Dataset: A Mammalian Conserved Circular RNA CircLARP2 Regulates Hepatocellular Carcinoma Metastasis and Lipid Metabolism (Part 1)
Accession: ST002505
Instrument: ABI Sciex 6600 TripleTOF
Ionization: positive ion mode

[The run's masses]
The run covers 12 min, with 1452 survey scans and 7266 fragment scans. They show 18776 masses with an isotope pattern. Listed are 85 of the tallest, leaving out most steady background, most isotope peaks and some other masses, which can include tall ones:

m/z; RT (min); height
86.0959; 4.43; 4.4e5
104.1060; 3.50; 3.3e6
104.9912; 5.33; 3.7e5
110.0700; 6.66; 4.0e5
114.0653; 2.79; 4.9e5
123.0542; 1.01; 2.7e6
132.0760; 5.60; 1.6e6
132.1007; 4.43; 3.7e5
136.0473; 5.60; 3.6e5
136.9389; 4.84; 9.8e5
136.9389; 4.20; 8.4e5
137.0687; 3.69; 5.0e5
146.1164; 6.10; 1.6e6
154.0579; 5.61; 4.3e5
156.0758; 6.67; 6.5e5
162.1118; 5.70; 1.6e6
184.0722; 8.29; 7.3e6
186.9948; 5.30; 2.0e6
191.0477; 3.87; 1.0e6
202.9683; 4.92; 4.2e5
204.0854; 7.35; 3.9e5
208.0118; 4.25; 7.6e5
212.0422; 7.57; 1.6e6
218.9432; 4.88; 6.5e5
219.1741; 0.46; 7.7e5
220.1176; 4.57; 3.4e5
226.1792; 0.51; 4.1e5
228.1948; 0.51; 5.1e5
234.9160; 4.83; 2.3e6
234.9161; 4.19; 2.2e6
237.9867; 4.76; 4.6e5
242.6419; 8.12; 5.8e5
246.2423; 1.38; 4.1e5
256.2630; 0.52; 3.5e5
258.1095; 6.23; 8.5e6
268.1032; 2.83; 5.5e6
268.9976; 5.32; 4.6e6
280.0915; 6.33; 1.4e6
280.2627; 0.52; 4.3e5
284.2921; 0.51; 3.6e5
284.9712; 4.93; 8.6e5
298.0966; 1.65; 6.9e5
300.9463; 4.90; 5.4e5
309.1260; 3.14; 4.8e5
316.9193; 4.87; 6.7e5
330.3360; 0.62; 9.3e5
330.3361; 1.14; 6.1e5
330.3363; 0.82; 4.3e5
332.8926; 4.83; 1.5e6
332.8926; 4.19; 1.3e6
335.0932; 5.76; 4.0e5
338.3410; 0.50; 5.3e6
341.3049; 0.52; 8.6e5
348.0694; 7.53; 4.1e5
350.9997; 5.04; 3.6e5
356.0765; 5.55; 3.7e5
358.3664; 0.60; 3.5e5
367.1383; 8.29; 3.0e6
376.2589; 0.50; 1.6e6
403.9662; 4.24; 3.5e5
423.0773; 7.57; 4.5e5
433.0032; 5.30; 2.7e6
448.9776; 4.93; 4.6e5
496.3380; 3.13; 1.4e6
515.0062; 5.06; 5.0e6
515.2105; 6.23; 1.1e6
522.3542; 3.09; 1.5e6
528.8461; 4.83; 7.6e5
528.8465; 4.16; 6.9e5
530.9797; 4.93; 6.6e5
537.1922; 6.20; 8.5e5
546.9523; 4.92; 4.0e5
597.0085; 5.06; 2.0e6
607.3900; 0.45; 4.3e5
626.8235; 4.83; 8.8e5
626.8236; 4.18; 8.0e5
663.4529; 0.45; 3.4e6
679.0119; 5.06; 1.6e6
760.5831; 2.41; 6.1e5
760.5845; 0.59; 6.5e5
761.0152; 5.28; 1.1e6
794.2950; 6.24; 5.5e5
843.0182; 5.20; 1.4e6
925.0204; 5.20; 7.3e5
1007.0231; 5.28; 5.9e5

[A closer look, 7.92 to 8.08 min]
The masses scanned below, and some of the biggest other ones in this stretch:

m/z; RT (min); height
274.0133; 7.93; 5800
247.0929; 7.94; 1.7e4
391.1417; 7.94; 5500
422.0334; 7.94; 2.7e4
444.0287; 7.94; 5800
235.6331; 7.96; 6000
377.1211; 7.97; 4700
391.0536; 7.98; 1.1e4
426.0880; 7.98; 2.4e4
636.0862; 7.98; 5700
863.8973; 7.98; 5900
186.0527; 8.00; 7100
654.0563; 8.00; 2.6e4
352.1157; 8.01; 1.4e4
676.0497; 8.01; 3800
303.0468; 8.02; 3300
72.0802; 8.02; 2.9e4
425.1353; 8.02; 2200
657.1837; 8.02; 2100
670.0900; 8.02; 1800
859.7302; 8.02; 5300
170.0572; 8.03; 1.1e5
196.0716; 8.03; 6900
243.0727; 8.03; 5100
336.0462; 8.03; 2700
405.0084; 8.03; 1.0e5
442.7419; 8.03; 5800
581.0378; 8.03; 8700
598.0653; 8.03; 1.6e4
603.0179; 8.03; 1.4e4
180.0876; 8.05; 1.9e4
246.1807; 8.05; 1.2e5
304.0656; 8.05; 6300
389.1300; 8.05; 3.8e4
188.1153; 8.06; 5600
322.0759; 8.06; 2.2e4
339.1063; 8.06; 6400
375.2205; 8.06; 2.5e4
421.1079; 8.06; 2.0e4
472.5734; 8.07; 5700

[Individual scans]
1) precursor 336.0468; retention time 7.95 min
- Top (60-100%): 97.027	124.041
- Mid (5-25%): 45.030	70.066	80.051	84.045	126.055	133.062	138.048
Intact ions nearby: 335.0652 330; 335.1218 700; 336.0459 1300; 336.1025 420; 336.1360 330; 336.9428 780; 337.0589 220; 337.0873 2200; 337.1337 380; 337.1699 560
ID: Best ion formula, uncertain: C11H15NO9P+.
Annotated peaks:
70.066: C4H8N+
80.051: C5H6N+
84.045: C4H6NO+
97.027: C5H5O2+
126.055: C6H8NO2+

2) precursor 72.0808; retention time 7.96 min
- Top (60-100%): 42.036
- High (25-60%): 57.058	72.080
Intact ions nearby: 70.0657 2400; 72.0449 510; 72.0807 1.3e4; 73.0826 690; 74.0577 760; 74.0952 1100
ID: Best ion formula, uncertain: C4H10N+. This scan alone may not settle the call. Much of the strong signal is not assigned to this ion.

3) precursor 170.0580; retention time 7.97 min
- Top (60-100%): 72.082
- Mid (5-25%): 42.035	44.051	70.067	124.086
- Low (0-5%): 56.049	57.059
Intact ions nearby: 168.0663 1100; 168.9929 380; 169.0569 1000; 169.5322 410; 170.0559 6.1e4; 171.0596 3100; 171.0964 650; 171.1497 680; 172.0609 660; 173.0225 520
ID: Losses from the precursor: H3PO4 to 72.082. By mass alone: 44.051 C2H6N+.

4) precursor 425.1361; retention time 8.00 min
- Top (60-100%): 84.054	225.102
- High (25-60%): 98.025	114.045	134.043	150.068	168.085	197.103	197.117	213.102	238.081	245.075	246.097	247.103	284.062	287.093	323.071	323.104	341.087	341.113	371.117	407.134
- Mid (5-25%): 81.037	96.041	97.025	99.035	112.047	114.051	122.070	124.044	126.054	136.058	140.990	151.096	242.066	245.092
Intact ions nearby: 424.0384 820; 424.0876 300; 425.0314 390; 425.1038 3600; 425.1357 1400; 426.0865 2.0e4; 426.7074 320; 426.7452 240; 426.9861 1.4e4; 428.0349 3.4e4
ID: By mass alone: 98.025 C4H4NO2+. The spectrum may be mixed.

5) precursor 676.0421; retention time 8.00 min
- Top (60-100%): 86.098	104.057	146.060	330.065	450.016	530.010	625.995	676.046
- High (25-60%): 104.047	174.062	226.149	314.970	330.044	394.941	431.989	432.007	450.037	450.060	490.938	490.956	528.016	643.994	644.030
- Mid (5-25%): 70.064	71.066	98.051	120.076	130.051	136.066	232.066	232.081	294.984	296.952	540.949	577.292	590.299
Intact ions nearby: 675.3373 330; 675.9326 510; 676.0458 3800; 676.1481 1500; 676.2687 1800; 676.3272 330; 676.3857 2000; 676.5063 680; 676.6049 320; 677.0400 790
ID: Ion C16H26N5NaO17P3+, likely [M+Na]+ of C16H26N5O17P3; structure open. Class: Purine nucleotides. Another ion of the same compound would help confirm this. The spectrum may be mixed.
Annotated peaks:
70.064: C4H8N+
86.098: C5H12N+
104.047: C5H7NNa+
120.076: C3H10N3O2+
676.046: C16H26N5NaO17P3+ precursor

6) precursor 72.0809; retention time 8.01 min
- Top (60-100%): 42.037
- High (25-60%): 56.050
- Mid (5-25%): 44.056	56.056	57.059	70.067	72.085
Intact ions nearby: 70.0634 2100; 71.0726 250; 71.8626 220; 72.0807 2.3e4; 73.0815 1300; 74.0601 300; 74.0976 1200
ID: Best ion formula, uncertain: C4H10N+. This scan alone may not settle the call. Much of the strong signal is not assigned to this ion.

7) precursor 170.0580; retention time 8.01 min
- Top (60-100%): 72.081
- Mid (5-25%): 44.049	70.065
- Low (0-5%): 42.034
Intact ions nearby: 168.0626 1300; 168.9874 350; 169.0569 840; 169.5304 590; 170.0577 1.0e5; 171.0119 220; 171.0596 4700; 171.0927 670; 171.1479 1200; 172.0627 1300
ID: [M+H]+ of C4H12NO4P, probably Demanyl phosphate, CN(C)CCOP(=O)(O)O. Class: Organic phosphoric acids and derivatives.
Annotated peaks:
42.034: C2H4N+
44.049: C2H6N+
70.065: C4H8N+
72.081: C4H10N+ from *CCN(C)C
Possible structures for C4H12NO4P [M+H]+ (probability):
Demanyl phosphate, CN(C)CCOP(=O)(O)O: 0.79
none of these: 0.21

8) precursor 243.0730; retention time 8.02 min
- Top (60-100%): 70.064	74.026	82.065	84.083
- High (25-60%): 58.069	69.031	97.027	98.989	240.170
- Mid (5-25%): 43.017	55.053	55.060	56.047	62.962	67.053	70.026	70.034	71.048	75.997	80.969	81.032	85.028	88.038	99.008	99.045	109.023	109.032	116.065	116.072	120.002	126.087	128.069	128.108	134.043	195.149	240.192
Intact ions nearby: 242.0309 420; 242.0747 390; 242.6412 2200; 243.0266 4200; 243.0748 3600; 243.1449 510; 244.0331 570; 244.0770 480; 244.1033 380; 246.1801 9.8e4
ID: By mass alone: 99.008 C4H3O3+, 88.038 C3H6NO2+, 70.064 C4H8N+, 55.053 C4H7+, 43.017 C2H3O+. Possible markers: 70.064 (proline immonium). The spectrum may be mixed.

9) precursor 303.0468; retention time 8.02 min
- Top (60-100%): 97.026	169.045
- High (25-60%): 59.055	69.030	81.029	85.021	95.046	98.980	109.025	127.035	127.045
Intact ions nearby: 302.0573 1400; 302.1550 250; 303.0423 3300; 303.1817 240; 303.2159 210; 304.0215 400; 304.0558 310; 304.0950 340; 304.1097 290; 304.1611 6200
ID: Best ion formula, uncertain: C8H16O10P+. Much of the strong signal is not assigned to this ion.

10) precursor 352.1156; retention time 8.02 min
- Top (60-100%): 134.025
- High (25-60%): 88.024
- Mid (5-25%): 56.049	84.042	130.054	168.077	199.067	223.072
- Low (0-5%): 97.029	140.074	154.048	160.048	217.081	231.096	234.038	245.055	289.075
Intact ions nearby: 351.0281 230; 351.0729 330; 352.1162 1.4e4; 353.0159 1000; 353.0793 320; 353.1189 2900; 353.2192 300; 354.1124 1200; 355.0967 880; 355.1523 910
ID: Composition C12H22N3O7S+; not identified further. Class: Carboxylic acids and derivatives.
Annotated peaks:
56.049: C3H6N+
97.029: C5H5O2+
134.025: C7H4NO2+
154.048: C7H8NO3+
168.077: C7H10N3O2+
217.081: C8H13N2O5+
231.096: C9H15N2O5+
234.038: C3H12N3O7S+

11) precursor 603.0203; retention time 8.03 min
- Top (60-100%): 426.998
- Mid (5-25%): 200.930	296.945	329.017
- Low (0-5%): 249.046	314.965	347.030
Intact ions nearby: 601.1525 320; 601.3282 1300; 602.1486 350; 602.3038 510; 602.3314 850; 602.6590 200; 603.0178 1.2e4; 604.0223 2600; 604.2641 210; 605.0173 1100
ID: Best ion formula, uncertain: C15H22N2NaO18P2+. Another ion of the same compound would help confirm this.

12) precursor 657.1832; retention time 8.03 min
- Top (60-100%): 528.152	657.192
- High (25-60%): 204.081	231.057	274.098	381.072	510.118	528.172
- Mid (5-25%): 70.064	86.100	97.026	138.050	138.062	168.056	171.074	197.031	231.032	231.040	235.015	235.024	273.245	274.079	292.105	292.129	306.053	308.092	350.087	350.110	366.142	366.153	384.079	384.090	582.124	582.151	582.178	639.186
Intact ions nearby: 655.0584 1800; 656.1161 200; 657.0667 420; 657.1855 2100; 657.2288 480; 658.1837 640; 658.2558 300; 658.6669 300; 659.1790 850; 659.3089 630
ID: By mass alone: 70.064 C4H8N+. Possible markers: 70.064 (proline immonium). Ranked ion formulas (unconfirmed): C32H34ClN2O11+, score 0.17. The spectrum may be mixed.

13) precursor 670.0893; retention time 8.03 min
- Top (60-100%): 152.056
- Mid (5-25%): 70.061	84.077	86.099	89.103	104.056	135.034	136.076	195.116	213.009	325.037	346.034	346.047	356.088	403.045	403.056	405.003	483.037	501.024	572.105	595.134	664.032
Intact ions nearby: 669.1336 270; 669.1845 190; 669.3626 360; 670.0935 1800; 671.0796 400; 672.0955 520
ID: Best ion formula, uncertain: C19H26N7O16P2+. The spectrum may be mixed.
Possible structures for C19H25N7O16P2 [M+H]+ (probability):
Nc1nc2c(ncn2C2OC(CO)C(OP(=O)(O)OCC3OC(n4ccc(=O)[nH]c4=O)C(O)C3OP(=O)(O)O)C2O)c(=O)[nH]1: 0.29
Nc1nc2c(ncn2C2OC(COP(=O)(O)O)C(OP(=O)(O)OCC3OC(n4ccc(=O)[nH]c4=O)C(O)C3O)C2O)c(=O)[nH]1: 0.06
Nc1nc2c(ncn2C2OC(COP(=O)(O)OP(=O)(O)OCC3OC(n4ccc(=O)[nH]c4=O)C(O)C3O)C(O)C2O)c(=O)[nH]1: 0.04
Nc1nc2c(ncn2C2OC(COP(=O)(OCC3OC(n4ccc(=O)[nH]c4=O)C(O)C3O)OP(=O)(O)O)C(O)C2O)c(=O)[nH]1: 0.04
none of these: 0.57

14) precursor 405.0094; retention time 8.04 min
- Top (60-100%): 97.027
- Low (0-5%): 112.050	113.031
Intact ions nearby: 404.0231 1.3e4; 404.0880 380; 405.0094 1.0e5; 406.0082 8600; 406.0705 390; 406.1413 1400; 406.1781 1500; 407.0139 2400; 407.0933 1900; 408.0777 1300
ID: [M+H]+, C9H14N2O12P2, O=c1ccn(C2OC(COP(=O)(O)OP(=O)(O)O)C(O)C2O)c(=O)[nH]1, Uridine 5'-diphosphate [level 2].
Annotated peaks:
97.027: C5H5O2+

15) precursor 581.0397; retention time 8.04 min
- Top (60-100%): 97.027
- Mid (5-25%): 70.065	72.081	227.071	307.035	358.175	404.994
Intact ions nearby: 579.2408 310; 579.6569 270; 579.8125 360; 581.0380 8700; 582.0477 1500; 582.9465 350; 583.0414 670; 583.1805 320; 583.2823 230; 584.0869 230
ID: Appears at about the same time as scan 11, and together they fit one molecule, C15H22N2O18P2, as [M+Na]+ there and [M+H]+ here. Tentatively Uridine 5'-diphosphoglucuronic acid, O=C(O)C1OC(OP(=O)(O)OP(=O)(O)OCC2OC(n3ccc(=O)[nH]c3=O)C(O)C2O)C(O)C(O)C1O or a related isomer (C15H22N2O18P2, [M+H]+). This scan alone may not settle the call.
Annotated peaks:
70.065: C4H8N+
72.081: C4H10N+
97.027: C5H5O2+

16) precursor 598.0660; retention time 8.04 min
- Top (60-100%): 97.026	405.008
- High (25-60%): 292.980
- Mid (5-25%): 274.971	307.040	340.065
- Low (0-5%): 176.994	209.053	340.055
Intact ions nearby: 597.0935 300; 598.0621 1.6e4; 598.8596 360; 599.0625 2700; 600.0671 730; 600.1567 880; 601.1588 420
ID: Comes out with scan 15, and the two masses fit one molecule, C15H22N2O18P2, as [M+H]+ there and [M+NH4]+ here. That would make the ion C15H26N3O18P2+.

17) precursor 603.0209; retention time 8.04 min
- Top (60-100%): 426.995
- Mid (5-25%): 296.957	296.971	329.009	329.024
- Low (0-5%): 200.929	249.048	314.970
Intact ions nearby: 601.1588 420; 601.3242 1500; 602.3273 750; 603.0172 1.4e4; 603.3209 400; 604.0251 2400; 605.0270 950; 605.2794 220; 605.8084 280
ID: Appears at about the same time as scan 15, and together they fit one molecule, C15H22N2O18P2, as [M+H]+ there and [M+Na]+ here. The ion is then C15H22N2NaO18P2+.

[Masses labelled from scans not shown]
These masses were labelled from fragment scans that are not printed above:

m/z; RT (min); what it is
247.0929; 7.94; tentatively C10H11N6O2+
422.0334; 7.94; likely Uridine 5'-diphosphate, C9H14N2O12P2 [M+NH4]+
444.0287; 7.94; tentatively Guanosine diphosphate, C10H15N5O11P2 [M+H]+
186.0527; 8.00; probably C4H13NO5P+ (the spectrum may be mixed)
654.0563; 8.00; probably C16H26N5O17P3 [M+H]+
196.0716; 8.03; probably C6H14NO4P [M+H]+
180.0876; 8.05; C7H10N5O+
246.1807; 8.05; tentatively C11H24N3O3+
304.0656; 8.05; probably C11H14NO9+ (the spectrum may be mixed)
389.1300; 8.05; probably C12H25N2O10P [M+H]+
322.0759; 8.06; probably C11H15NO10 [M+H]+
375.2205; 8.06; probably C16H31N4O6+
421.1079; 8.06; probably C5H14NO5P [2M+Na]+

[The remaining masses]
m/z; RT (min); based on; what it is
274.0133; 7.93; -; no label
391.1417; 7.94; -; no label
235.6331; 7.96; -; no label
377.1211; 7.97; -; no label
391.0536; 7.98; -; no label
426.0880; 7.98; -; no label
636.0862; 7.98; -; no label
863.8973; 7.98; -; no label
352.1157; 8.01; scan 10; C12H22N3O7S+
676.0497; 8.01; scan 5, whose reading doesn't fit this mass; no label
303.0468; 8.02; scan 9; tentatively C8H16O10P+ (the spectrum may be mixed)
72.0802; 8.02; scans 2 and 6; tentatively C4H10N+ (the spectrum may be mixed)
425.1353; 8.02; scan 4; no label
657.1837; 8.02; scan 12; no label
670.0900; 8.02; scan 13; tentatively C19H26N7O16P2+ (the spectrum may be mixed)
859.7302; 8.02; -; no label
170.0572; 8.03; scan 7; likely Demanyl phosphate, C4H12NO4P [M+H]+
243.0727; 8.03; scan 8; no label
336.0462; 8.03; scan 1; tentatively C11H15NO9P+
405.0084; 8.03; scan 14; putatively Uridine 5'-diphosphate, C9H14N2O12P2 [M+H]+
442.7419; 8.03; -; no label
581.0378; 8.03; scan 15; tentatively Uridine 5'-diphosphoglucuronic acid or an isomer, C15H22N2O18P2 [M+H]+
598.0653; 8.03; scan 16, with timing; probably [M+NH4]+ of the molecule that gives 581.0378 (tentatively Uridine 5'-diphosphoglucuronic acid or an isomer)
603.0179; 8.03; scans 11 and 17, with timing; probably [M+Na]+ of the molecule that gives 581.0378 (tentatively Uridine 5'-diphosphoglucuronic acid or an isomer)
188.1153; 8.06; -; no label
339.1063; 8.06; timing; probably [2M+H]+ of the molecule that gives 170.0572 (likely Demanyl phosphate)
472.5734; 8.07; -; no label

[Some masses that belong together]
- At 8.03 min, 2 masses probably come from one molecule, likely Demanyl phosphate (C4H12NO4P): 170.0572 [M+H]+ and 339.1063 [2M+H]+.
- At 8.03 min, 3 masses probably come from one molecule, tentatively Uridine 5'-diphosphoglucuronic acid or an isomer (C15H22N2O18P2): 581.0378 [M+H]+, 603.0179 [M+Na]+ and 598.0653 [M+NH4]+.